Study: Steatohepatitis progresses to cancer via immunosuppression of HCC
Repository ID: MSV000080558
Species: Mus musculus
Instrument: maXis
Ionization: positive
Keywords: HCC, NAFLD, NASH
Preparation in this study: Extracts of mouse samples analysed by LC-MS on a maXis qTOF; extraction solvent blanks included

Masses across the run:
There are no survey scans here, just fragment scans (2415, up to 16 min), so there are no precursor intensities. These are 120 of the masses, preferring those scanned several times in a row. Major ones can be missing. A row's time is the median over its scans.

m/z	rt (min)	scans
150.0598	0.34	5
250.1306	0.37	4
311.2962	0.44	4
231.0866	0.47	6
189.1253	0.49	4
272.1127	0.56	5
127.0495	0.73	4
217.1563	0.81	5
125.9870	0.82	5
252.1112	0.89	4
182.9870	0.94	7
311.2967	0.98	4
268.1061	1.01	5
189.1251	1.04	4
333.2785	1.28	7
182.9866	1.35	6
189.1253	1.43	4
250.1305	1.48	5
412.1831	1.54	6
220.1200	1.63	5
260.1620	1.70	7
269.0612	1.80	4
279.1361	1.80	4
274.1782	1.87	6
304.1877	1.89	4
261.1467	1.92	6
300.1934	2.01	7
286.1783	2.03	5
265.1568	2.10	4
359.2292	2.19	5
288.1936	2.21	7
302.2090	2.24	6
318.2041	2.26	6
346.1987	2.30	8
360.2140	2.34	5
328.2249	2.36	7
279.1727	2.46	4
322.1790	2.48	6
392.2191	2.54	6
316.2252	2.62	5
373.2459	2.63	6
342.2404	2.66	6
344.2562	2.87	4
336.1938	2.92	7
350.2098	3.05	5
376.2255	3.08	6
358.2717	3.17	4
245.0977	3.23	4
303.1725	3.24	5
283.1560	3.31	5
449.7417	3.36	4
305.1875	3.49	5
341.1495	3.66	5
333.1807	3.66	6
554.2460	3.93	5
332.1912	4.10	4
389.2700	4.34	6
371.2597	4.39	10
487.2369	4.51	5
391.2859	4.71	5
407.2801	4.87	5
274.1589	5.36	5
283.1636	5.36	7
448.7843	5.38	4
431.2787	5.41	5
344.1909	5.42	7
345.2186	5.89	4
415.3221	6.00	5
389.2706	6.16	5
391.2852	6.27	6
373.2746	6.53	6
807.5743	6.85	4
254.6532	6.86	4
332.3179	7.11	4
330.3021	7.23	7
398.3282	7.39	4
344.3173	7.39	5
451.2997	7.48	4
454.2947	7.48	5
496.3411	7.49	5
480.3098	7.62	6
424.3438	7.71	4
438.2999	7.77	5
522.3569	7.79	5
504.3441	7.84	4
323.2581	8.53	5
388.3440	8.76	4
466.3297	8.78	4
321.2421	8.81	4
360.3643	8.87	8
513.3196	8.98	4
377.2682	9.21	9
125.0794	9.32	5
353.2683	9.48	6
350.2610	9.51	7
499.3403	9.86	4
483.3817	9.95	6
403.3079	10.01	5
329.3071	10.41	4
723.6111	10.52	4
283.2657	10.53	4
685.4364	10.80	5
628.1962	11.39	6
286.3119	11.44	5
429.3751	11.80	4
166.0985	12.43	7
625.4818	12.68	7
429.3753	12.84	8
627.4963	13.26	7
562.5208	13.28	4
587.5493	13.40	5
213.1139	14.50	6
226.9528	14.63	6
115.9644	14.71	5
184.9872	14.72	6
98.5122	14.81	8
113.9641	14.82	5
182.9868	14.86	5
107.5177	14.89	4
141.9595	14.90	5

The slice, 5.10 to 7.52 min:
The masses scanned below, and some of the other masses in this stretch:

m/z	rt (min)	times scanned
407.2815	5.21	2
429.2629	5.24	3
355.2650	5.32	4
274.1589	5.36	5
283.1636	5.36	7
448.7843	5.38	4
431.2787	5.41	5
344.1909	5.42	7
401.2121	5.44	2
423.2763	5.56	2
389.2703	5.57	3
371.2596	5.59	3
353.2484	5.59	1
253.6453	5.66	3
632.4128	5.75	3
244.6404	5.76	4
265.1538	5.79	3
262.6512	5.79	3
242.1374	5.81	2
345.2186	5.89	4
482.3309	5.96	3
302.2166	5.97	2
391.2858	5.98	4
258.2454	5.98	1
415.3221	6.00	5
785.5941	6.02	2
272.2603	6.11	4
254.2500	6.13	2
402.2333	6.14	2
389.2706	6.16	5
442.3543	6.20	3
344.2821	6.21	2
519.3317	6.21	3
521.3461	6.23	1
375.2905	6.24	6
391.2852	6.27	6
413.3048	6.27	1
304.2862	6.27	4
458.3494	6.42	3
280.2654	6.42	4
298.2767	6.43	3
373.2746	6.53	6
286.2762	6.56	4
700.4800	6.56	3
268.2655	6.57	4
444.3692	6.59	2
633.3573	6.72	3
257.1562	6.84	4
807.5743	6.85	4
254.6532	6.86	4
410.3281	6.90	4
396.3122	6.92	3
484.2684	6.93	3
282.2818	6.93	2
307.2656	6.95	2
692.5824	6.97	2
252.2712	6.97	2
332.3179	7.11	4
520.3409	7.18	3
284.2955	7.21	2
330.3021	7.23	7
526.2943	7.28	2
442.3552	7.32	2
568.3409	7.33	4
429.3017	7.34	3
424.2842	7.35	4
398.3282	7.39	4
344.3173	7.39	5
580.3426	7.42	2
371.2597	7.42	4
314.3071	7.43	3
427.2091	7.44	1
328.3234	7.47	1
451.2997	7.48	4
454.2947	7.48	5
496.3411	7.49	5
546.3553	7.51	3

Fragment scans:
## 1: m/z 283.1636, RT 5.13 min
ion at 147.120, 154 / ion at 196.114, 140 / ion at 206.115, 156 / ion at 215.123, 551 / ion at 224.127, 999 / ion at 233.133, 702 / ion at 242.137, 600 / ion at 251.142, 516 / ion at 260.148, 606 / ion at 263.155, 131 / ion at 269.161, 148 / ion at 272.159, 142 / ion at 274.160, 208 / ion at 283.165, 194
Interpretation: Best ion formula, uncertain: C12H24N2NaO4+. This scan alone may not settle the call. Much of the strong signal is not assigned to this ion.

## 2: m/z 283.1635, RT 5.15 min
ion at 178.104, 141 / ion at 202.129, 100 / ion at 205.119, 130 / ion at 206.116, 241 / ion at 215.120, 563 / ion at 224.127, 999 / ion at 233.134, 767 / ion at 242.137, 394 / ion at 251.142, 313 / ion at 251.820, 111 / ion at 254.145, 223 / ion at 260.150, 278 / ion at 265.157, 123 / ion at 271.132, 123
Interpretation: Best ion formula, uncertain: C12H24N2NaO4+. This scan alone may not settle the call. Much of the strong signal is not assigned to this ion.

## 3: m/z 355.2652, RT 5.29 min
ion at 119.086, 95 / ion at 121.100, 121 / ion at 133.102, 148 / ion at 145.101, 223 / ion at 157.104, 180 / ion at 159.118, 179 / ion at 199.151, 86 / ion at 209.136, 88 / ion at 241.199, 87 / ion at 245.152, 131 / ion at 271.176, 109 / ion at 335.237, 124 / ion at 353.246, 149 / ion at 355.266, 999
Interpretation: Best ion formula, uncertain: C24H35O2+.

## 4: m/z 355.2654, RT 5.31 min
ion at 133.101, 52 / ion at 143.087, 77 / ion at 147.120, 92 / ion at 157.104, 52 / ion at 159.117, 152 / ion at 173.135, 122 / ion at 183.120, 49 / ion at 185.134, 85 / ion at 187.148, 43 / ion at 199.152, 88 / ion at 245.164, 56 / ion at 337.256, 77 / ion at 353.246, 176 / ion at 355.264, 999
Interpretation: Best ion formula, uncertain: C24H35O2+.

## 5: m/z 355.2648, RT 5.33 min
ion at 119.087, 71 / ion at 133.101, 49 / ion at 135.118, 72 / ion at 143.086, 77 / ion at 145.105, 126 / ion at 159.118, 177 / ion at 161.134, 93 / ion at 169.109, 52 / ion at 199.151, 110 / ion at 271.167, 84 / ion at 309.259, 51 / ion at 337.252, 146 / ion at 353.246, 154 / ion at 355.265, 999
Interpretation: Best ion formula, uncertain: C24H35O2+.
Annotated peaks: m/z 119.087 C9H11+; m/z 133.101 C10H13+; m/z 135.118 C10H15+; m/z 143.086 C11H11+; m/z 159.118 C12H15+ loss of C12H20O2; m/z 161.134 C12H17+ loss of C12H18O2; m/z 271.167 C18H23O2+ loss of C6H12; m/z 309.259 C23H33+ loss of CH2O2; m/z 337.252 C24H33O+ loss of H2O; m/z 355.265 C24H35O2+ precursor

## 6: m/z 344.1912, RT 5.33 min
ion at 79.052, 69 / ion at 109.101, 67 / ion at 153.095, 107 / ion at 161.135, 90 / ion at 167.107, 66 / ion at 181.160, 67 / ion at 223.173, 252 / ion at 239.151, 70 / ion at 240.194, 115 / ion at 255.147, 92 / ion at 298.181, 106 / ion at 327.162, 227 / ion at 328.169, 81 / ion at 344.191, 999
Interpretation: Best ion formula, uncertain: C17H30NO4S+. This scan alone may not settle the call.
Annotated peaks: m/z 79.052 C6H7+; m/z 109.101 C8H13+; m/z 161.135 C9H21S+ loss of C8H9NO4; m/z 167.107 C10H15O2+ loss of C7H15NO2S; m/z 181.160 C12H21O+ loss of C5H9NO3S; m/z 240.194 C14H26NO2+ loss of C3H4O2S; m/z 298.181 C16H28NO2S+ loss of CH2O2; m/z 327.162 C17H27O4S+ loss of NH3; m/z 344.191 C17H30NO4S+ precursor

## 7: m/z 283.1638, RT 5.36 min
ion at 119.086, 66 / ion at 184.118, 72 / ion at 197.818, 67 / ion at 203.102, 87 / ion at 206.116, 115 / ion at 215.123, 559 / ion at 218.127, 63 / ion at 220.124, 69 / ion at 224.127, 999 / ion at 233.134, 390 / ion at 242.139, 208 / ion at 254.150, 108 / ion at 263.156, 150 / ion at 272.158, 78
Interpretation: Best ion formula, uncertain: C12H24N2NaO4+. This scan alone may not settle the call.
Annotated peaks: m/z 119.086 C9H11+; m/z 215.123 C9H20NaO4+ loss of C3H4N2

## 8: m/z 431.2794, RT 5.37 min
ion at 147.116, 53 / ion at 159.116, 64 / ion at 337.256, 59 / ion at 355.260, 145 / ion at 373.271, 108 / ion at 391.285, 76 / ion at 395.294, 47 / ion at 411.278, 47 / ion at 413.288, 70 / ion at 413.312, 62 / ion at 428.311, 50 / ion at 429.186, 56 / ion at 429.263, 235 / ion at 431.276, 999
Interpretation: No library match. No formula scored well.

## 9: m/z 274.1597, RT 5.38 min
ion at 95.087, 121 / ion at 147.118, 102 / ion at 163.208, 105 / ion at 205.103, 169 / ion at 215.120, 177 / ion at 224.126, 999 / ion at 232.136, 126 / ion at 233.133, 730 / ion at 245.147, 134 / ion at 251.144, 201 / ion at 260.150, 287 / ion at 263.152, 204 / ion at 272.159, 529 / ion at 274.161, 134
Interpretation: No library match. No formula scored well. Fragments with one fitting formula: 95.087 C7H11+.

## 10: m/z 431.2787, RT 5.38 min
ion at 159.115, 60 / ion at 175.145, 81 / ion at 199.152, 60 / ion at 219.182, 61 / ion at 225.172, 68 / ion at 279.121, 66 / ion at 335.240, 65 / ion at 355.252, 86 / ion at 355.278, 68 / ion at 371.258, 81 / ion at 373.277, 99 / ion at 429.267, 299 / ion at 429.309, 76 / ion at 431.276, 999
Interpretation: The ion is C24H40NaO5+. This scan alone may not settle the call.

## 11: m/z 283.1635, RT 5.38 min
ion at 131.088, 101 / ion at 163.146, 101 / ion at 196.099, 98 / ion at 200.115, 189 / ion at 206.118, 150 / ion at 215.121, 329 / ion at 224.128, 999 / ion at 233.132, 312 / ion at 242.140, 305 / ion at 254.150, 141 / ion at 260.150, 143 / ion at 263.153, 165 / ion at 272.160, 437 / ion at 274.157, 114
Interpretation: Best ion formula, uncertain: C12H24N2NaO4+. This scan alone may not settle the call.
Annotated peaks: m/z 206.118 C12H16NO2+; m/z 224.128 C12H18NO3+; m/z 242.140 C12H20NO4+

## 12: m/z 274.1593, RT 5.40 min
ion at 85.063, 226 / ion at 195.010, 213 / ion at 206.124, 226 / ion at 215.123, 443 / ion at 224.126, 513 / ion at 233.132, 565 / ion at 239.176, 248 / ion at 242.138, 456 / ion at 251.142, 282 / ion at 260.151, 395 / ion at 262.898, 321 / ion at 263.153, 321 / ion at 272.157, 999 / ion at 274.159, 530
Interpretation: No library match. No formula scored well.

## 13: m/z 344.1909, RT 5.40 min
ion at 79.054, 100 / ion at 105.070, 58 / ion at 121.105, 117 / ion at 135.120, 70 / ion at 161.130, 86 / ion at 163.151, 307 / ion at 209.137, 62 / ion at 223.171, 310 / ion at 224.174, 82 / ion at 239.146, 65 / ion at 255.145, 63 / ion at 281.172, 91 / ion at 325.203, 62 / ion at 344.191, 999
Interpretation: Ion C17H30NO4S+, likely [M+H]+ of C17H29NO4S; structure open. This scan alone may not settle the call.
Annotated peaks: m/z 79.054 C6H7+; m/z 105.070 C8H9+; m/z 209.137 C13H21S+ loss of C4H9NO4; m/z 223.171 C14H23O2+ loss of C3H7NO2S; m/z 239.146 C14H23OS+ loss of C3H7NO3; m/z 281.172 C16H25O4+ loss of CH5NS; m/z 344.191 C17H30NO4S+ precursor

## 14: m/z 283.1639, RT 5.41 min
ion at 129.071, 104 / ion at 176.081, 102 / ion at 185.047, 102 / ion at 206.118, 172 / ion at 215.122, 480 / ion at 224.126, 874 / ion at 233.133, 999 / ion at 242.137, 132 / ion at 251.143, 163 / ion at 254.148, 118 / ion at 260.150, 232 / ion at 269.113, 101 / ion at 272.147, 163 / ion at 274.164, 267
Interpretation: Best ion formula, uncertain: C12H24N2NaO4+. This scan alone may not settle the call. Much of the strong signal is not assigned to this ion.

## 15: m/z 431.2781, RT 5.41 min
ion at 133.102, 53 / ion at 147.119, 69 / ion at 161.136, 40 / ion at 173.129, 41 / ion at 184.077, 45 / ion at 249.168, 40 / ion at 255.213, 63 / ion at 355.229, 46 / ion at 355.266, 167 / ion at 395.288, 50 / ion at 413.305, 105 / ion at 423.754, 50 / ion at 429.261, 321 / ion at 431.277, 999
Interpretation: The ion is C24H40NaO5+. This scan alone may not settle the call.

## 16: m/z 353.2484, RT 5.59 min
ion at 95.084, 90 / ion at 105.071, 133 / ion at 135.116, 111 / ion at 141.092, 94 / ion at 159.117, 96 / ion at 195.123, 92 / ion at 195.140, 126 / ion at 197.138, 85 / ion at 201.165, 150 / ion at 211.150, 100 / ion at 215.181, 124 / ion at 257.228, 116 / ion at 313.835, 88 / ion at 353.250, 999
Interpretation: Best ion formula, uncertain: C24H33O2+. This scan alone may not settle the call.
Annotated peaks: m/z 95.084 C7H11+; m/z 105.071 C8H9+; m/z 135.116 C10H15+; m/z 141.092 C8H13O2+; m/z 159.117 C12H15+ loss of C12H18O2; m/z 201.165 C15H21+ loss of C9H12O2; m/z 211.150 C16H19+ loss of C8H14O2; m/z 215.181 C16H23+ loss of C8H10O2; m/z 257.228 C19H29+ loss of C5H4O2; m/z 353.250 C24H33O2+ precursor

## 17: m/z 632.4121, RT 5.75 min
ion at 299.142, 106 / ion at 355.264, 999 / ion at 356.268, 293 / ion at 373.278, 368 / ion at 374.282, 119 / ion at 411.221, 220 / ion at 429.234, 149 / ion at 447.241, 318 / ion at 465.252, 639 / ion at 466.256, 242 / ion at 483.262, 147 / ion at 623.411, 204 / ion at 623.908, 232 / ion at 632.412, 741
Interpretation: Formula only (level 4): C36H50FN7O2, [M+H]+.
Annotated peaks: m/z 373.278 C22H34FN4+; m/z 429.234 C28H30FN2O+; m/z 447.241 C28H32FN2O2+ loss of C8H19N5; m/z 632.412 C36H51FN7O2+ precursor

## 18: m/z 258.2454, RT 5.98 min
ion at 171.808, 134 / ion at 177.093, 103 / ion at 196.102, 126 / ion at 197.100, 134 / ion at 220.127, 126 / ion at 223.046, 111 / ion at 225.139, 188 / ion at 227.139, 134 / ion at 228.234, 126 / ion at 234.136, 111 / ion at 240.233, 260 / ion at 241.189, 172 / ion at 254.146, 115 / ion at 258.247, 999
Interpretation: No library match. No formula scored well. Mass differences fit H2O to 240.233, CH2O to 228.234.

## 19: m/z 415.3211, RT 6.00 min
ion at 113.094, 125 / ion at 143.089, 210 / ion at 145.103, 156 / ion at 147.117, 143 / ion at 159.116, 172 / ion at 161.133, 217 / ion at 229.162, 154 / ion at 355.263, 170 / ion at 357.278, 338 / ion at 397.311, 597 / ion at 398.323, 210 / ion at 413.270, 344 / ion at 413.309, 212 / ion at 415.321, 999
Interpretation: The ion is C27H43O3+.
Annotated peaks: m/z 113.094 C7H13O+; m/z 147.117 C11H15+; m/z 159.116 C12H15+; m/z 161.133 C12H17+; m/z 355.263 C24H35O2+ loss of C3H8O; m/z 357.278 C24H37O2+ loss of C3H6O; m/z 397.311 C27H41O2+ loss of H2O; m/z 415.321 C27H43O3+ precursor

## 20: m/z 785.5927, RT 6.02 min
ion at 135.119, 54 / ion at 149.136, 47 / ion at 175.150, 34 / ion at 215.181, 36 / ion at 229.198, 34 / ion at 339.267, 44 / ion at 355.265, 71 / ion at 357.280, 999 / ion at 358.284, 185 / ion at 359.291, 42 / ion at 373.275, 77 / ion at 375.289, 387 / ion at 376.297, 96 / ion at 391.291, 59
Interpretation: The ion is C48H81O8+.
Annotated peaks: m/z 339.267 C24H35O+; m/z 355.265 C24H35O2+; m/z 357.280 C24H37O2+; m/z 359.291 C24H39O2+; m/z 373.275 C24H37O3+; m/z 375.289 C24H39O3+

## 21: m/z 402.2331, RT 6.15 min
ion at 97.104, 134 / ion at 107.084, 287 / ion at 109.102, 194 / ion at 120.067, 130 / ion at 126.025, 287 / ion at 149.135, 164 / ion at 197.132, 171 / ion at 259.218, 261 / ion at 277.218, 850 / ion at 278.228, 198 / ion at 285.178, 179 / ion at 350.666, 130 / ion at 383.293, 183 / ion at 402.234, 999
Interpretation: Tentatively the lipid FA 18:3;O amide of taurine (C20H35NO5S, [M+H]+). This scan alone may not settle the call.
Annotated peaks: m/z 107.084 C8H11+; m/z 109.102 C8H13+; m/z 197.132 C15H17+; m/z 402.234 C20H36NO5S+ precursor

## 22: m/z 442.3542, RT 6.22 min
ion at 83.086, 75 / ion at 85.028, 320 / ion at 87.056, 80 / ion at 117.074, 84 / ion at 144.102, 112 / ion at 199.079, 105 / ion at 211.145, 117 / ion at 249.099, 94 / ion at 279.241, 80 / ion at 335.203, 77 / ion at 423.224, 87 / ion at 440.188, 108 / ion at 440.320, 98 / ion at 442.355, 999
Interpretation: Lipid: CAR 18:1;O (C25H47NO5, [M+H]+). Only the carbons, unsaturation and extra oxygens of the chain are known.
Annotated peaks: m/z 83.086 C6H11+; m/z 85.028 C4H5O2+; m/z 144.102 C7H14NO2+; m/z 442.355 C25H48NO5+ precursor

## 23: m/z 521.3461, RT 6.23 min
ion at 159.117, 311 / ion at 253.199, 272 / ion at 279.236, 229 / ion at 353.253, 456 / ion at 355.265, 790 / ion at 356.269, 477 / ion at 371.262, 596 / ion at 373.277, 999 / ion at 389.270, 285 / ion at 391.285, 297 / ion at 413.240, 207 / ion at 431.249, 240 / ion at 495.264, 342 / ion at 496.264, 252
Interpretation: Best ion formula, uncertain: C30H49O7+.
Annotated peaks: m/z 159.117 C12H15+; m/z 353.253 C17H37O7+ loss of C13H12; m/z 355.265 C24H35O2+ loss of C6H14O5; m/z 371.262 C24H35O3+ loss of C6H14O4; m/z 373.277 C24H37O3+ loss of C6H12O4; m/z 389.270 C24H37O4+ loss of C6H12O3; m/z 391.285 C24H39O4+ loss of C6H10O3

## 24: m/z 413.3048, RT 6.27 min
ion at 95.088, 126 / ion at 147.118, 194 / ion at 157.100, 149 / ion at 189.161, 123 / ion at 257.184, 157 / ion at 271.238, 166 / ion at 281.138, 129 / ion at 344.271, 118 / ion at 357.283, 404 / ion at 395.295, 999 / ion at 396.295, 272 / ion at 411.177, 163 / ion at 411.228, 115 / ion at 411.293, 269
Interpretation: Best ion formula, uncertain: C27H41O3+.

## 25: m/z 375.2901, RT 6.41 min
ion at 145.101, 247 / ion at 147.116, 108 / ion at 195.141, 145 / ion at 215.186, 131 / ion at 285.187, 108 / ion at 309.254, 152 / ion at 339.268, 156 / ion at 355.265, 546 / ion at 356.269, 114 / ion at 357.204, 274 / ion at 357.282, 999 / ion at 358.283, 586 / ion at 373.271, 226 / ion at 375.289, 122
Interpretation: The ion is C24H39O3+.
Annotated peaks: m/z 145.101 C11H13+; m/z 147.116 C11H15+; m/z 339.268 C24H35O+ loss of 2 H2O; m/z 357.282 C24H37O2+ loss of H2O; m/z 375.289 C24H39O3+ precursor

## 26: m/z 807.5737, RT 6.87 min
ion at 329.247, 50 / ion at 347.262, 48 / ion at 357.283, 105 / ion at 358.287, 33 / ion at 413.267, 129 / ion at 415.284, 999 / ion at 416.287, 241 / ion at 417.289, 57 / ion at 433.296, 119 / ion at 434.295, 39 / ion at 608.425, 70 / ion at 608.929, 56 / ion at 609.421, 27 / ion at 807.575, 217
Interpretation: The ion is C48H80NaO8+.

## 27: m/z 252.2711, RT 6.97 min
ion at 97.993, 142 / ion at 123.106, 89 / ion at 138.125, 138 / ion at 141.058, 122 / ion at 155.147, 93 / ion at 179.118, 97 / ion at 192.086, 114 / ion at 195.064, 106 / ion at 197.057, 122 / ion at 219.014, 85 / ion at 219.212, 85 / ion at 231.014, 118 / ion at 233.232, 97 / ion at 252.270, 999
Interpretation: Best ion formula, uncertain: C17H34N+. Possibly formed in the source.

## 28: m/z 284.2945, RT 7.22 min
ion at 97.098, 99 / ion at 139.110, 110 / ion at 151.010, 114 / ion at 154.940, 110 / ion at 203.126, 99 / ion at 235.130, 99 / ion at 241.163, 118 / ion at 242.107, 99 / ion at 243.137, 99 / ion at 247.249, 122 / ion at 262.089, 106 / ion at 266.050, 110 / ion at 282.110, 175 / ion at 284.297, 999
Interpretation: Best ion formula, uncertain: C18H38NO+.

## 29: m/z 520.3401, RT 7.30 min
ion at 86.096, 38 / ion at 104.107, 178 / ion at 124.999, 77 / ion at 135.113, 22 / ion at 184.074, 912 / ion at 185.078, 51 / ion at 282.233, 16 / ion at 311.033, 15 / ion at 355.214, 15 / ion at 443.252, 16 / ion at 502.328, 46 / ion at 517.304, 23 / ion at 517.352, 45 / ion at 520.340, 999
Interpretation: Level 3: LPC 18:2 | C26H50NO7P | [M+H]+.
Annotated peaks: m/z 86.096 C5H12N+; m/z 104.107 C5H14NO+; m/z 124.999 C2H6O4P+; m/z 502.328 C26H49NO6P+ loss of H2O; m/z 520.340 C26H51NO7P+ precursor

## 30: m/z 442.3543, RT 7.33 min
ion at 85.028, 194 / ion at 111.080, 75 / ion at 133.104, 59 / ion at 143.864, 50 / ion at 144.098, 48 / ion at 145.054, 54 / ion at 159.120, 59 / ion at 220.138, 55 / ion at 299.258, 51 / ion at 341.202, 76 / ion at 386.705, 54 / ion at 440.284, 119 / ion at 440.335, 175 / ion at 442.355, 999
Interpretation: Best ion formula, uncertain: C25H48NO5+. This scan alone may not settle the call.

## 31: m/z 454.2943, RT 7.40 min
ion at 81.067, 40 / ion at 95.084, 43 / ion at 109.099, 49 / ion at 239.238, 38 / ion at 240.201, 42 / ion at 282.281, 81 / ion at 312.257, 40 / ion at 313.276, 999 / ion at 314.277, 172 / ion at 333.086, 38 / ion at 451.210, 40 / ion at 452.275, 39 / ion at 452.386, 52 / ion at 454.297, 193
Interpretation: Level 3: LPE 16:0 | C21H44NO7P | [M+H]+. Branching and the place of the chain on the backbone are not determined.
Annotated peaks: m/z 95.084 C7H11+; m/z 282.281 C18H36NO+ loss of C3H9O6P; m/z 313.276 C19H37O3+ loss of C2H8NO4P; m/z 454.297 C21H45NO7P+ precursor

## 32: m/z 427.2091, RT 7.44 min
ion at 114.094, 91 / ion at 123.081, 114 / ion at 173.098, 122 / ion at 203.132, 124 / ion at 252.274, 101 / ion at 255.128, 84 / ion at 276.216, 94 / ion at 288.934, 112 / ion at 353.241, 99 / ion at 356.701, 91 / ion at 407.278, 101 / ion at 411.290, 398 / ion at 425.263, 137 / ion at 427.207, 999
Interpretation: Best ion formula, uncertain: C23H32NaO6+. This ion alone may not settle the call.

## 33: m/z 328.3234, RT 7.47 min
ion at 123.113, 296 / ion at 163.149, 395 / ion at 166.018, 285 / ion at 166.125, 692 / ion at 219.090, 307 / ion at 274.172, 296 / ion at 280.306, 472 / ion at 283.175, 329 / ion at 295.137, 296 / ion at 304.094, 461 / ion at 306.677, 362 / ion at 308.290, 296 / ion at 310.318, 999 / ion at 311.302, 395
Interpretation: Best ion formula, uncertain: C20H42NO2+. This scan alone may not settle the call. Much of the strong signal is not assigned to this ion.

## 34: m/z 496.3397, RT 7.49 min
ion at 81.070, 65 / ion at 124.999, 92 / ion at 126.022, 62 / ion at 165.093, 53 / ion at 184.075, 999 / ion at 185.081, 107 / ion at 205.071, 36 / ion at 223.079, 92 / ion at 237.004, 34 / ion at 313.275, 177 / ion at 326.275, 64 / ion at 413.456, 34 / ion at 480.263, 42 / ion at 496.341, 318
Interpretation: The ion is C24H51NO7P+.
Annotated peaks: m/z 81.070 C6H9+; m/z 124.999 C2H6O4P+; m/z 313.275 C19H37O3+ loss of C5H14NO4P; m/z 496.341 C24H51NO7P+ precursor

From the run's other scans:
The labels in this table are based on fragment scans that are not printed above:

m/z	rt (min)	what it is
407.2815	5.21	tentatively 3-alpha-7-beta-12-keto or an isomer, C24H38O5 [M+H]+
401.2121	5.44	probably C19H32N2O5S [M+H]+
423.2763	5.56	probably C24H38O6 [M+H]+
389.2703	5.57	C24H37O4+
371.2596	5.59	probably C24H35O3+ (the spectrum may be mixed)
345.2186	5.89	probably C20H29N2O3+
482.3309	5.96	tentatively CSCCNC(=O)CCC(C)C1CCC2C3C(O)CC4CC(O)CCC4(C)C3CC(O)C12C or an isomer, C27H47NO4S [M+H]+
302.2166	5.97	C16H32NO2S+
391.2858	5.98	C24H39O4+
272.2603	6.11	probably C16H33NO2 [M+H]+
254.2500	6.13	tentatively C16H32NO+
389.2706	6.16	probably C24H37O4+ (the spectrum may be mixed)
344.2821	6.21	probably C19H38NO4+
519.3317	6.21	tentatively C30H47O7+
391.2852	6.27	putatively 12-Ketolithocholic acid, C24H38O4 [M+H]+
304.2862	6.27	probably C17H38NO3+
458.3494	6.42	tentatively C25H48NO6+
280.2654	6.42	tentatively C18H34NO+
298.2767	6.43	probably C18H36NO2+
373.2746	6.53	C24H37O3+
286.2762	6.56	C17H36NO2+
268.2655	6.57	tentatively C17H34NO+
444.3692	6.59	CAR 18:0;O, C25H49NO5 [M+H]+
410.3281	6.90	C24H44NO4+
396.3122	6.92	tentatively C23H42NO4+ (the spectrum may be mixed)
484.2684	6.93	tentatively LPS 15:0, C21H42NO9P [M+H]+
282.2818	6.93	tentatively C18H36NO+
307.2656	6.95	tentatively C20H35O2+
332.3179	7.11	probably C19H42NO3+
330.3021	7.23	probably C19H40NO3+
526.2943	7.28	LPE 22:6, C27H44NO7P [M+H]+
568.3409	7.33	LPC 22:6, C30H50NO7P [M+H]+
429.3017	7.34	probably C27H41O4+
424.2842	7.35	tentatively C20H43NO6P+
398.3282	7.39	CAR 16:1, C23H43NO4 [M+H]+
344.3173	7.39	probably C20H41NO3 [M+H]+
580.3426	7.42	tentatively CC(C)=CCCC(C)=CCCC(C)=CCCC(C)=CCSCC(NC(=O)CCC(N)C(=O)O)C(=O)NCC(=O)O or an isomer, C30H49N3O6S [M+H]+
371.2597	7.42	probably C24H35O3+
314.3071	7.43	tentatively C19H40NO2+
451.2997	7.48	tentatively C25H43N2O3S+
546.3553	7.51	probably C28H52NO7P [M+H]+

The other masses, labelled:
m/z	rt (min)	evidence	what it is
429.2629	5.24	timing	probably [M+Na]+ of the molecule that gives 407.2815 (tentatively 3-alpha-7-beta-12-keto or an isomer)
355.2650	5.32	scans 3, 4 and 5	tentatively C24H35O2+
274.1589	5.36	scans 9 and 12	no label
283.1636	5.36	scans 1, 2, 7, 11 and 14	tentatively C12H24N2NaO4+ (the spectrum may be mixed)
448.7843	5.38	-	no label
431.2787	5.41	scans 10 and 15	probably C24H40NaO5+
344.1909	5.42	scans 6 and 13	probably C17H29NO4S [M+H]+
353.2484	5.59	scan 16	tentatively C24H33O2+
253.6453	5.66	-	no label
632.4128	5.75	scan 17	probably C36H50FN7O2 [M+H]+
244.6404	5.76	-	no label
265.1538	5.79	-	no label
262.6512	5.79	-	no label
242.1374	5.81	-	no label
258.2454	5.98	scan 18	no label
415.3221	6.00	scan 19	C27H43O3+
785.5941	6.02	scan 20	C48H81O8+
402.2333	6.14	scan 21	tentatively FA 18:3;O amide of taurine, C20H35NO5S [M+H]+
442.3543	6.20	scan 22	CAR 18:1;O, C25H47NO5 [M+H]+
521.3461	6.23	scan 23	tentatively C30H49O7+
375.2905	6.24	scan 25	C24H39O3+
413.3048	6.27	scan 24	tentatively C27H41O3+
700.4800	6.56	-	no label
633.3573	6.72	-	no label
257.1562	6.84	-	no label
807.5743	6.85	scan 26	C48H80NaO8+
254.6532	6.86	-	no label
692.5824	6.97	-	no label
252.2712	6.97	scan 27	tentatively C17H34N+
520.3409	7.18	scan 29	LPC 18:2, C26H50NO7P [M+H]+
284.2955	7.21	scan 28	tentatively C18H38NO+
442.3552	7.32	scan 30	tentatively C25H48NO5+
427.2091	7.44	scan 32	tentatively C23H32NaO6+
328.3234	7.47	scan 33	tentatively C20H42NO2+ (the spectrum may be mixed)
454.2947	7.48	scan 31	LPE 16:0, C21H44NO7P [M+H]+
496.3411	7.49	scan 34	C24H51NO7P+

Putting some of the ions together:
- At 5.21 min, 2 masses probably come from one molecule, tentatively 3-alpha-7-beta-12-keto or an isomer (C24H38O5): 407.2815 [M+H]+ and 429.2629 [M+Na]+.